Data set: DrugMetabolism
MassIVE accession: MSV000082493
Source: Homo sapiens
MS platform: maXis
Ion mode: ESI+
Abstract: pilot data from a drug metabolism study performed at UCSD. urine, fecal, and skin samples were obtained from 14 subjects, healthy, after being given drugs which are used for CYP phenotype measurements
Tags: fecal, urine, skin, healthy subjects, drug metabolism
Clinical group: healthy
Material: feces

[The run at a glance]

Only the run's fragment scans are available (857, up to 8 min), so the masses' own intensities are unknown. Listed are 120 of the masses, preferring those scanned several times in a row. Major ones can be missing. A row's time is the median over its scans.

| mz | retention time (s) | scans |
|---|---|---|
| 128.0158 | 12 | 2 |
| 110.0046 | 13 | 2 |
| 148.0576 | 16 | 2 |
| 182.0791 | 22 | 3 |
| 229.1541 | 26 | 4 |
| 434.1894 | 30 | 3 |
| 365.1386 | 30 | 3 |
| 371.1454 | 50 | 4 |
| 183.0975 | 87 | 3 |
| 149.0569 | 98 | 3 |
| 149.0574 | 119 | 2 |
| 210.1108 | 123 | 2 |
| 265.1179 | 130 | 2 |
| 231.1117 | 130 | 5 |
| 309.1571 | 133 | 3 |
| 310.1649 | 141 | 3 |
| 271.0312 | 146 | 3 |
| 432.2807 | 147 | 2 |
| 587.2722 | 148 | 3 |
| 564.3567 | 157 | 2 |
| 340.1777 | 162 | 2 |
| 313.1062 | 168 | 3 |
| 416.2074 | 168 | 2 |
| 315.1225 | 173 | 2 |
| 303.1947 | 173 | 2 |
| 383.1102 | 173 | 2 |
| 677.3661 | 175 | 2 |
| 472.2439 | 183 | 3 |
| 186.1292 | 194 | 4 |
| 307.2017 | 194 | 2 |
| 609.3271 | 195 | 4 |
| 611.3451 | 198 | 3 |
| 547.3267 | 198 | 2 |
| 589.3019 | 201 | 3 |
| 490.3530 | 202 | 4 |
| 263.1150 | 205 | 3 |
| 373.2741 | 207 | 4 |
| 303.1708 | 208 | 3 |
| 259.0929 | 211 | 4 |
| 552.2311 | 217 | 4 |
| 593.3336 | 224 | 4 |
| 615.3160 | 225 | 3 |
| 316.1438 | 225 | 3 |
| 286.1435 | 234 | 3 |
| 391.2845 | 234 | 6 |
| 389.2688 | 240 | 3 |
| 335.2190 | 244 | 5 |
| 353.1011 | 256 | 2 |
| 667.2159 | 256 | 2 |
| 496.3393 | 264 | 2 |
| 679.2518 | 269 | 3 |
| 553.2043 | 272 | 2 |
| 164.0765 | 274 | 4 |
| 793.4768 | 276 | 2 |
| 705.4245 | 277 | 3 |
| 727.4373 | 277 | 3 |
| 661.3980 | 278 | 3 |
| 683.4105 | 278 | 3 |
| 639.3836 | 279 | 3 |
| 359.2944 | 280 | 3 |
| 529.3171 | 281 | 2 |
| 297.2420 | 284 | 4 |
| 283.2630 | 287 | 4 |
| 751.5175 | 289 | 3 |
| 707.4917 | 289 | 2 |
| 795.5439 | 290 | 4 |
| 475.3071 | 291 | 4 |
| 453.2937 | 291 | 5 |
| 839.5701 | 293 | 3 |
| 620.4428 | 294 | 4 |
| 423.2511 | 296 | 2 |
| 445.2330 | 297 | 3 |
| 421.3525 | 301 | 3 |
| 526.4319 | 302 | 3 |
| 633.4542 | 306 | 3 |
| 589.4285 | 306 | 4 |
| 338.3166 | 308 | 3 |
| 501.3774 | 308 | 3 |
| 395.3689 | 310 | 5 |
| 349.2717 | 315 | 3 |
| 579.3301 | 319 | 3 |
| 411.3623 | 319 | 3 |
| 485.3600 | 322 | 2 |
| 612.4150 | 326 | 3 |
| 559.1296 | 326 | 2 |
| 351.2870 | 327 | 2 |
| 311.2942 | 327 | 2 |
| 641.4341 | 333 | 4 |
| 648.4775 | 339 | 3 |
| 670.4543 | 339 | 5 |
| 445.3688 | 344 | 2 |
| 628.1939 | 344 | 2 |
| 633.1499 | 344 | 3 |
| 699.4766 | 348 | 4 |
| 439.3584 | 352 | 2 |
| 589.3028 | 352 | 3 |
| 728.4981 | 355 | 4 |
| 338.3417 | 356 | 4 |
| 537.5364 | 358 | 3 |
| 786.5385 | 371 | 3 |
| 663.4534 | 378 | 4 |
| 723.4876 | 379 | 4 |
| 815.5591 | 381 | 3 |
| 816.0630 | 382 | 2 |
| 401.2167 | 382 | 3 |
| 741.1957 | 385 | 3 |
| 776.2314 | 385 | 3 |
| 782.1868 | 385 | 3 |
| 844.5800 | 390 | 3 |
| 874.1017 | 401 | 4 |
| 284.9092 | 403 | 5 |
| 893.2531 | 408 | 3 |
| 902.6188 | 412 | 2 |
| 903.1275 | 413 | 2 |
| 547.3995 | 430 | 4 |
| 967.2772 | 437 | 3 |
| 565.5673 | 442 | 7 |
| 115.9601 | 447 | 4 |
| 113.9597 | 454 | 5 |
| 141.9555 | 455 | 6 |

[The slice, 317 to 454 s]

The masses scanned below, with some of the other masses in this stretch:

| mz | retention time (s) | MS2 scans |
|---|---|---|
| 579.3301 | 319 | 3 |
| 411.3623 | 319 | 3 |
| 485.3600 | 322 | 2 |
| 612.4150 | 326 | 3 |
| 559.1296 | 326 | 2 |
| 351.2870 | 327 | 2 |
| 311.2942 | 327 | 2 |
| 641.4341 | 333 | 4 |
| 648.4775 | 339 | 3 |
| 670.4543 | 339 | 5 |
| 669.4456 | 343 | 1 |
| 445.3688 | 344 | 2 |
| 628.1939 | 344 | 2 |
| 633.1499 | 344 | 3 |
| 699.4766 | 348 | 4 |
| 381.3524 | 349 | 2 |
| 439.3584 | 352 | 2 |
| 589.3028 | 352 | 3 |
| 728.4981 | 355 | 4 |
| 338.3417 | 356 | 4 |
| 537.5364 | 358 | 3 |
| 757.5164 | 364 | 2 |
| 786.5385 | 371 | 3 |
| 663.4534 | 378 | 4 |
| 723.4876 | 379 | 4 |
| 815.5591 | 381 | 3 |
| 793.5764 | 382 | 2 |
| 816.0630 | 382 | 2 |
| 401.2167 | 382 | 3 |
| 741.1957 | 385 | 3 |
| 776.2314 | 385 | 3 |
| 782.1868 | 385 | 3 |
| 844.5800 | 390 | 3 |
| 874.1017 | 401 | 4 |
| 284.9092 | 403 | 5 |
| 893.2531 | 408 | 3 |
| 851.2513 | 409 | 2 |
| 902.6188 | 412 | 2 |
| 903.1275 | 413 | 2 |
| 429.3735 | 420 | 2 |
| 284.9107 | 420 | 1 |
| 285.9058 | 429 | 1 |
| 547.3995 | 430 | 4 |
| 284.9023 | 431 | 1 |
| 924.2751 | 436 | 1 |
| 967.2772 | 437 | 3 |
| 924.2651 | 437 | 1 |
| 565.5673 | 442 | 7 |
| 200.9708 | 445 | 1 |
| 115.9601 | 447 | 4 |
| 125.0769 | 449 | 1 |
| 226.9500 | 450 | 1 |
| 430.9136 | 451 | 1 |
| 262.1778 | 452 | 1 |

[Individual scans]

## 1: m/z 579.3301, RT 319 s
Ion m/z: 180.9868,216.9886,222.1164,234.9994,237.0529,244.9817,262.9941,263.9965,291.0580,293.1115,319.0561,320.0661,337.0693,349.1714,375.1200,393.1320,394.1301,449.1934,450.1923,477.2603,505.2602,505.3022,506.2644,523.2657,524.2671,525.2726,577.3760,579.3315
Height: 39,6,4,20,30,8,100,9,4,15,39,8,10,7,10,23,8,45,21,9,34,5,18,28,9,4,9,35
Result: Ion formula probably C28H52O10P+.
Peak formulas, by exact mass:
m/z 216.9886 C7H6O6P+
m/z 244.9817 C8H6O7P+
m/z 293.1115 C12H22O6P+
m/z 337.0693 C12H18O9P+
m/z 393.1320 C16H26O9P+
m/z 449.1934 C20H34O9P+
m/z 477.2603 C23H42O8P+
m/z 523.2657 C24H44O10P+ loss of C4H8
m/z 579.3315 C28H52O10P+ (precursor)

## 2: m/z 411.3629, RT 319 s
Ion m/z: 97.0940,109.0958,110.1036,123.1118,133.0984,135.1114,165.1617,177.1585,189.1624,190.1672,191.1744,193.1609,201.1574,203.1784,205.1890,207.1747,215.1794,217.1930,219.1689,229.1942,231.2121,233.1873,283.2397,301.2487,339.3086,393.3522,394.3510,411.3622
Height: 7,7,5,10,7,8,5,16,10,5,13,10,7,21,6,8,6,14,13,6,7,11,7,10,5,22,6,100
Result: Likely formula C29H46O ([M+H]+, ion C29H47O+).

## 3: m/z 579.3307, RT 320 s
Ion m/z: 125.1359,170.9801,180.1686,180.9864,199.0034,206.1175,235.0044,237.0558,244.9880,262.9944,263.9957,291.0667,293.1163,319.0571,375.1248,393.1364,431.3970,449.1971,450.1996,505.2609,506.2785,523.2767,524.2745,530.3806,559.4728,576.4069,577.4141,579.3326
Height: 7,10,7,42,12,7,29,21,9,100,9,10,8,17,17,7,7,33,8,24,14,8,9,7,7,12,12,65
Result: Ion formula probably C28H52O10P+. This ion alone may not settle the call.

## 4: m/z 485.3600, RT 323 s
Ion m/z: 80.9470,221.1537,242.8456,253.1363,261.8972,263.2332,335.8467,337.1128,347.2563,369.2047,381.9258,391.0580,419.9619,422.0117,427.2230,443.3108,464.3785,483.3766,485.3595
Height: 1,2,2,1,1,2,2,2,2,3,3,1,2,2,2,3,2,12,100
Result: Ion formula probably C29H50NaO4+. This ion alone may not settle the call.

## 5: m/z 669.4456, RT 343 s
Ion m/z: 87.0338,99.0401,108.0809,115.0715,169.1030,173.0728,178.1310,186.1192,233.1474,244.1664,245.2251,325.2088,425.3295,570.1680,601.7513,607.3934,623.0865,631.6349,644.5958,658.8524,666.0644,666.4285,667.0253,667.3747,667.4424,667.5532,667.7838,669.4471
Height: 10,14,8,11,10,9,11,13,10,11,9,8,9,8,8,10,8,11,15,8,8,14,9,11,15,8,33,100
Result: Small ions: 108.0809 C7H10N+.

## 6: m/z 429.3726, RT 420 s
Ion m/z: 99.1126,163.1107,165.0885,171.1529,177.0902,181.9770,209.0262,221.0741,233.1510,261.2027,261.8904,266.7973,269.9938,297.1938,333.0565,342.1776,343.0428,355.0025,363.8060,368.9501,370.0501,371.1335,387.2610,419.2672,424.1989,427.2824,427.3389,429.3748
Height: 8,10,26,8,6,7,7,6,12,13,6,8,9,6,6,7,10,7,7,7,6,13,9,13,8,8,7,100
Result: Ion formula probably C29H49O2+.

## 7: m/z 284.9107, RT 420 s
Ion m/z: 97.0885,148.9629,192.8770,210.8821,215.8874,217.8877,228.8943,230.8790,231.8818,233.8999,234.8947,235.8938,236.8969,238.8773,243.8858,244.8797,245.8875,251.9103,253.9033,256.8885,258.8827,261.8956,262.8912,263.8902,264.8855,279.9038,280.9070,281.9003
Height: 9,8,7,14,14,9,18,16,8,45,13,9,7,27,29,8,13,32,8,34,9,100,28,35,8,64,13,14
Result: Reads as inorganic or metal-containing ion.

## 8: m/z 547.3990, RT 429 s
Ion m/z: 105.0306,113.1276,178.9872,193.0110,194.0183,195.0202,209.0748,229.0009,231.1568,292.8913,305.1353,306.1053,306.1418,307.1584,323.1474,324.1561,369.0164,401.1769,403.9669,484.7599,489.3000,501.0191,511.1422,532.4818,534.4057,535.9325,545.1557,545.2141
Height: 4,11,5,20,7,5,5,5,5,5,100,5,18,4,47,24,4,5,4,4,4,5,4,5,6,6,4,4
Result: Likely formula C33H54O6 ([M+H]+, ion C33H55O6+). Class: Benzene and substituted derivatives.
Peak formulas, by exact mass:
m/z 193.0110 C9H5O5+
m/z 231.1568 C12H23O4+
m/z 305.1353 C17H21O5+
m/z 323.1474 C17H23O6+

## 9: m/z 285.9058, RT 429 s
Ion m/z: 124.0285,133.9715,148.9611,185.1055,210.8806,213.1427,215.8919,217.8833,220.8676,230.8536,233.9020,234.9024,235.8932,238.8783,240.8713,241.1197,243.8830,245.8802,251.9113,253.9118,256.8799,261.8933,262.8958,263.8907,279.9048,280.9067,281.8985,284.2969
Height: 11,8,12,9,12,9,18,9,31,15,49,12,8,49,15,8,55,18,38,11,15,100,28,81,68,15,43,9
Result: Reads as inorganic or metal-containing ion.

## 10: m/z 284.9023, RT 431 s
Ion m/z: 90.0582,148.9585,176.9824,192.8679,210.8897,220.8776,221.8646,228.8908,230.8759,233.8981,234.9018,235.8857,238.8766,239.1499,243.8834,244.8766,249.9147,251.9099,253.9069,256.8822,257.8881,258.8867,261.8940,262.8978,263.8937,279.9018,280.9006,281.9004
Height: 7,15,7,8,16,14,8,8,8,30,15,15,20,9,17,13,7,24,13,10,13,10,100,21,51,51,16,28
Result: Reads as inorganic or metal-containing ion. This scan alone may not settle the call.

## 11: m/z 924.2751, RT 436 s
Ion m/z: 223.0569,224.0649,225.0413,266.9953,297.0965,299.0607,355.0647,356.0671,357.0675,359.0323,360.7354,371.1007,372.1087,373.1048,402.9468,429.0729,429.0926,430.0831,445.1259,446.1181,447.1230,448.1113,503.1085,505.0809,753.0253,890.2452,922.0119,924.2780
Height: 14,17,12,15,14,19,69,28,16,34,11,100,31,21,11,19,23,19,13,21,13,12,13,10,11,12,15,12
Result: Reads as siloxane background ion. This scan alone may not settle the call.

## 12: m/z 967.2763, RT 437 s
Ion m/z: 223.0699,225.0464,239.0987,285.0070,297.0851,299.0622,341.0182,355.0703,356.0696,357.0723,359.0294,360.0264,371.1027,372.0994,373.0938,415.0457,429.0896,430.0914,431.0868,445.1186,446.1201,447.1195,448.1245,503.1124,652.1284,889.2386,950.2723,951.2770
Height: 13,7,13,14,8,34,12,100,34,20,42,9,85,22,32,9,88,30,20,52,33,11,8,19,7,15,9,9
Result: Reads as siloxane background ion. This scan alone may not settle the call.

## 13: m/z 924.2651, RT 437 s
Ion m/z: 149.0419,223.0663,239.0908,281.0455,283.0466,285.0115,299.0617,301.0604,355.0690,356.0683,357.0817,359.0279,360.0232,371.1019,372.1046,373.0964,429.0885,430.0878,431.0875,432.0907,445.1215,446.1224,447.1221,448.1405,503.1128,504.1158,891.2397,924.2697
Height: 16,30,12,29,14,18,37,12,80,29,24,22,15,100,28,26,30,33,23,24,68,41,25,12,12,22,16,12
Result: Reads as siloxane background ion. This scan alone may not settle the call.

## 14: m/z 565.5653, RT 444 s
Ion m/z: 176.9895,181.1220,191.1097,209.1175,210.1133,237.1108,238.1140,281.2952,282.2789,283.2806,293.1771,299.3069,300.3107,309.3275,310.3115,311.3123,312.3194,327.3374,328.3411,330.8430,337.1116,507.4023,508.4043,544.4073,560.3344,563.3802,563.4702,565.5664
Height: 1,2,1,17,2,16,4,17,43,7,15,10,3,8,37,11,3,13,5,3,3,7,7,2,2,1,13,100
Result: Likely N-[2-(hexadecanoylamino)ethyl]octadecanamide, CCCCCCCCCCCCCCCCCC(=O)NCCNC(=O)CCCCCCCCCCCCCCC or a close isomer (C36H72N2O2, [M+H]+). Class: Fatty Acyls.
Peak formulas, by exact mass:
m/z 281.2952 C18H37N2+
m/z 282.2789 C18H36NO+
m/z 299.3069 C18H39N2O+
m/z 309.3275 C20H41N2+
m/z 310.3115 C20H40NO+
m/z 327.3374 C20H43N2O+
m/z 565.5664 C36H73N2O2+ (precursor)

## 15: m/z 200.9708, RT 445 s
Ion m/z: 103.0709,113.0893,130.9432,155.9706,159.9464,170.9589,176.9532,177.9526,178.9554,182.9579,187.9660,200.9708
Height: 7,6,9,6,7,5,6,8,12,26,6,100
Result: Reads as inorganic or metal-containing ion. This scan alone may not settle the call.

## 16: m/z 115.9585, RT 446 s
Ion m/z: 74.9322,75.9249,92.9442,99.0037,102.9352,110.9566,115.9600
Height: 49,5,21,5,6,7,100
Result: Reads as inorganic or metal-containing ion.

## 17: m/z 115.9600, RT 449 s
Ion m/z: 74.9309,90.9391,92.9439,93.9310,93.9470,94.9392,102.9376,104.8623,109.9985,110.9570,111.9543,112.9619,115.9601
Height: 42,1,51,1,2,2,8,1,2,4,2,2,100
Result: Reads as inorganic or metal-containing ion.

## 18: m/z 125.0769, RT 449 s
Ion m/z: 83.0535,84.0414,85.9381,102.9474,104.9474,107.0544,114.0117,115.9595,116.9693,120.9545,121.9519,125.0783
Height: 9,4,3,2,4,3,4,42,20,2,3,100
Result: Reads as inorganic or metal-containing ion.

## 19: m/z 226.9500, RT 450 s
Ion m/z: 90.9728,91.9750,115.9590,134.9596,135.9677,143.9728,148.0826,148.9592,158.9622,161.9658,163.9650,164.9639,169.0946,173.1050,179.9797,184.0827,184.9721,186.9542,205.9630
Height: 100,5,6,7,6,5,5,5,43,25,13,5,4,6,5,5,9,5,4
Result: Reads as salt cluster ion.

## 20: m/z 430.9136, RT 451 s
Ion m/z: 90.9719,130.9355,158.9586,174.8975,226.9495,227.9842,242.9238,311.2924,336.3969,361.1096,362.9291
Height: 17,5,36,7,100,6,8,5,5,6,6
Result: Reads as salt cluster ion.

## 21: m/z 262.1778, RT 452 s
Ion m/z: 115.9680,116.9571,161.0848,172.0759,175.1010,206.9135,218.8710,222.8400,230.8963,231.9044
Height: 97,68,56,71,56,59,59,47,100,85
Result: Ion formula probably C16H24NO2+. This scan alone may not settle the call.

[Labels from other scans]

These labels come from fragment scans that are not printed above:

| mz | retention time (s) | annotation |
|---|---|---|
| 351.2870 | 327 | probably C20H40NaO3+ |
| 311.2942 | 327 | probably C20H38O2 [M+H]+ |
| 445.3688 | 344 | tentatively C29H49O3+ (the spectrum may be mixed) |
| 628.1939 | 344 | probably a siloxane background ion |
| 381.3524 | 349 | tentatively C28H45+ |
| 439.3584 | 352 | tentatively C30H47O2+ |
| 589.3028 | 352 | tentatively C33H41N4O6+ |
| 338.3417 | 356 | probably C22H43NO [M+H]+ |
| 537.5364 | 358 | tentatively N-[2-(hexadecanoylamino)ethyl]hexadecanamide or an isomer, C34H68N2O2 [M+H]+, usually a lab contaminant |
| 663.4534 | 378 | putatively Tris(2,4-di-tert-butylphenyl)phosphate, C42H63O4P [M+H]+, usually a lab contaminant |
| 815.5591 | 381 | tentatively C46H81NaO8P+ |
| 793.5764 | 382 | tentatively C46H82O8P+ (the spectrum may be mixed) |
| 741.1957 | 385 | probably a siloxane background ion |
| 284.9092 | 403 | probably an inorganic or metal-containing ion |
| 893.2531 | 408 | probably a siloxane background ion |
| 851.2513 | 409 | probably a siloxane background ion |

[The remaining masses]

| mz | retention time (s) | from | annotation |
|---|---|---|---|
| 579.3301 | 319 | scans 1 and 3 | tentatively C28H52O10P+ |
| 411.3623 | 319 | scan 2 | probably C29H46O [M+H]+ |
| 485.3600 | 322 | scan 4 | tentatively C29H50NaO4+ |
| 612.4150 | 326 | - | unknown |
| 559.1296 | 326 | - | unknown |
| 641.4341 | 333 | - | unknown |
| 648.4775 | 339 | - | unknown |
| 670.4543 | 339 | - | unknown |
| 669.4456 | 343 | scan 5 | unknown |
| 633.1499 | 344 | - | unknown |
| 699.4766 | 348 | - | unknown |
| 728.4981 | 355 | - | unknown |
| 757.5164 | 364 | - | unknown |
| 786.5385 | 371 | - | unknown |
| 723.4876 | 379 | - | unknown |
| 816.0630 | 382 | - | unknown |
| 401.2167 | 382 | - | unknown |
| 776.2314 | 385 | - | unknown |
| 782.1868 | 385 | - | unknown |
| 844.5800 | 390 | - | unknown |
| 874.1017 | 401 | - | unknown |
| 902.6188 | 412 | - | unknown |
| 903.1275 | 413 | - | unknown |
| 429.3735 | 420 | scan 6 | tentatively C29H49O2+ |
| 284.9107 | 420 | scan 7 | probably an inorganic or metal-containing ion |
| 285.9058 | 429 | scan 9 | probably an inorganic or metal-containing ion |
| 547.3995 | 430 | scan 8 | probably C33H54O6 [M+H]+ |
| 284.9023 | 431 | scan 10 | probably an inorganic or metal-containing ion |
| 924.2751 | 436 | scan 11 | probably a siloxane background ion |
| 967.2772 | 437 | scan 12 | probably a siloxane background ion |
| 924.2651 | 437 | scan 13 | probably a siloxane background ion |
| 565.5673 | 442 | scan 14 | likely N-[2-(hexadecanoylamino)ethyl]octadecanamide or an isomer, C36H72N2O2 [M+H]+, usually a lab contaminant |
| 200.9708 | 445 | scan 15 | probably an inorganic or metal-containing ion |
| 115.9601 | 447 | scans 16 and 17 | probably an inorganic or metal-containing ion |
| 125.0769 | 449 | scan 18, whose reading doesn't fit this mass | unknown |
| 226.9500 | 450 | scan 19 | probably a salt cluster ion |
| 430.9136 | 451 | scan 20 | probably a salt cluster ion |
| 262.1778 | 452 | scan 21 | tentatively C16H24NO2+ |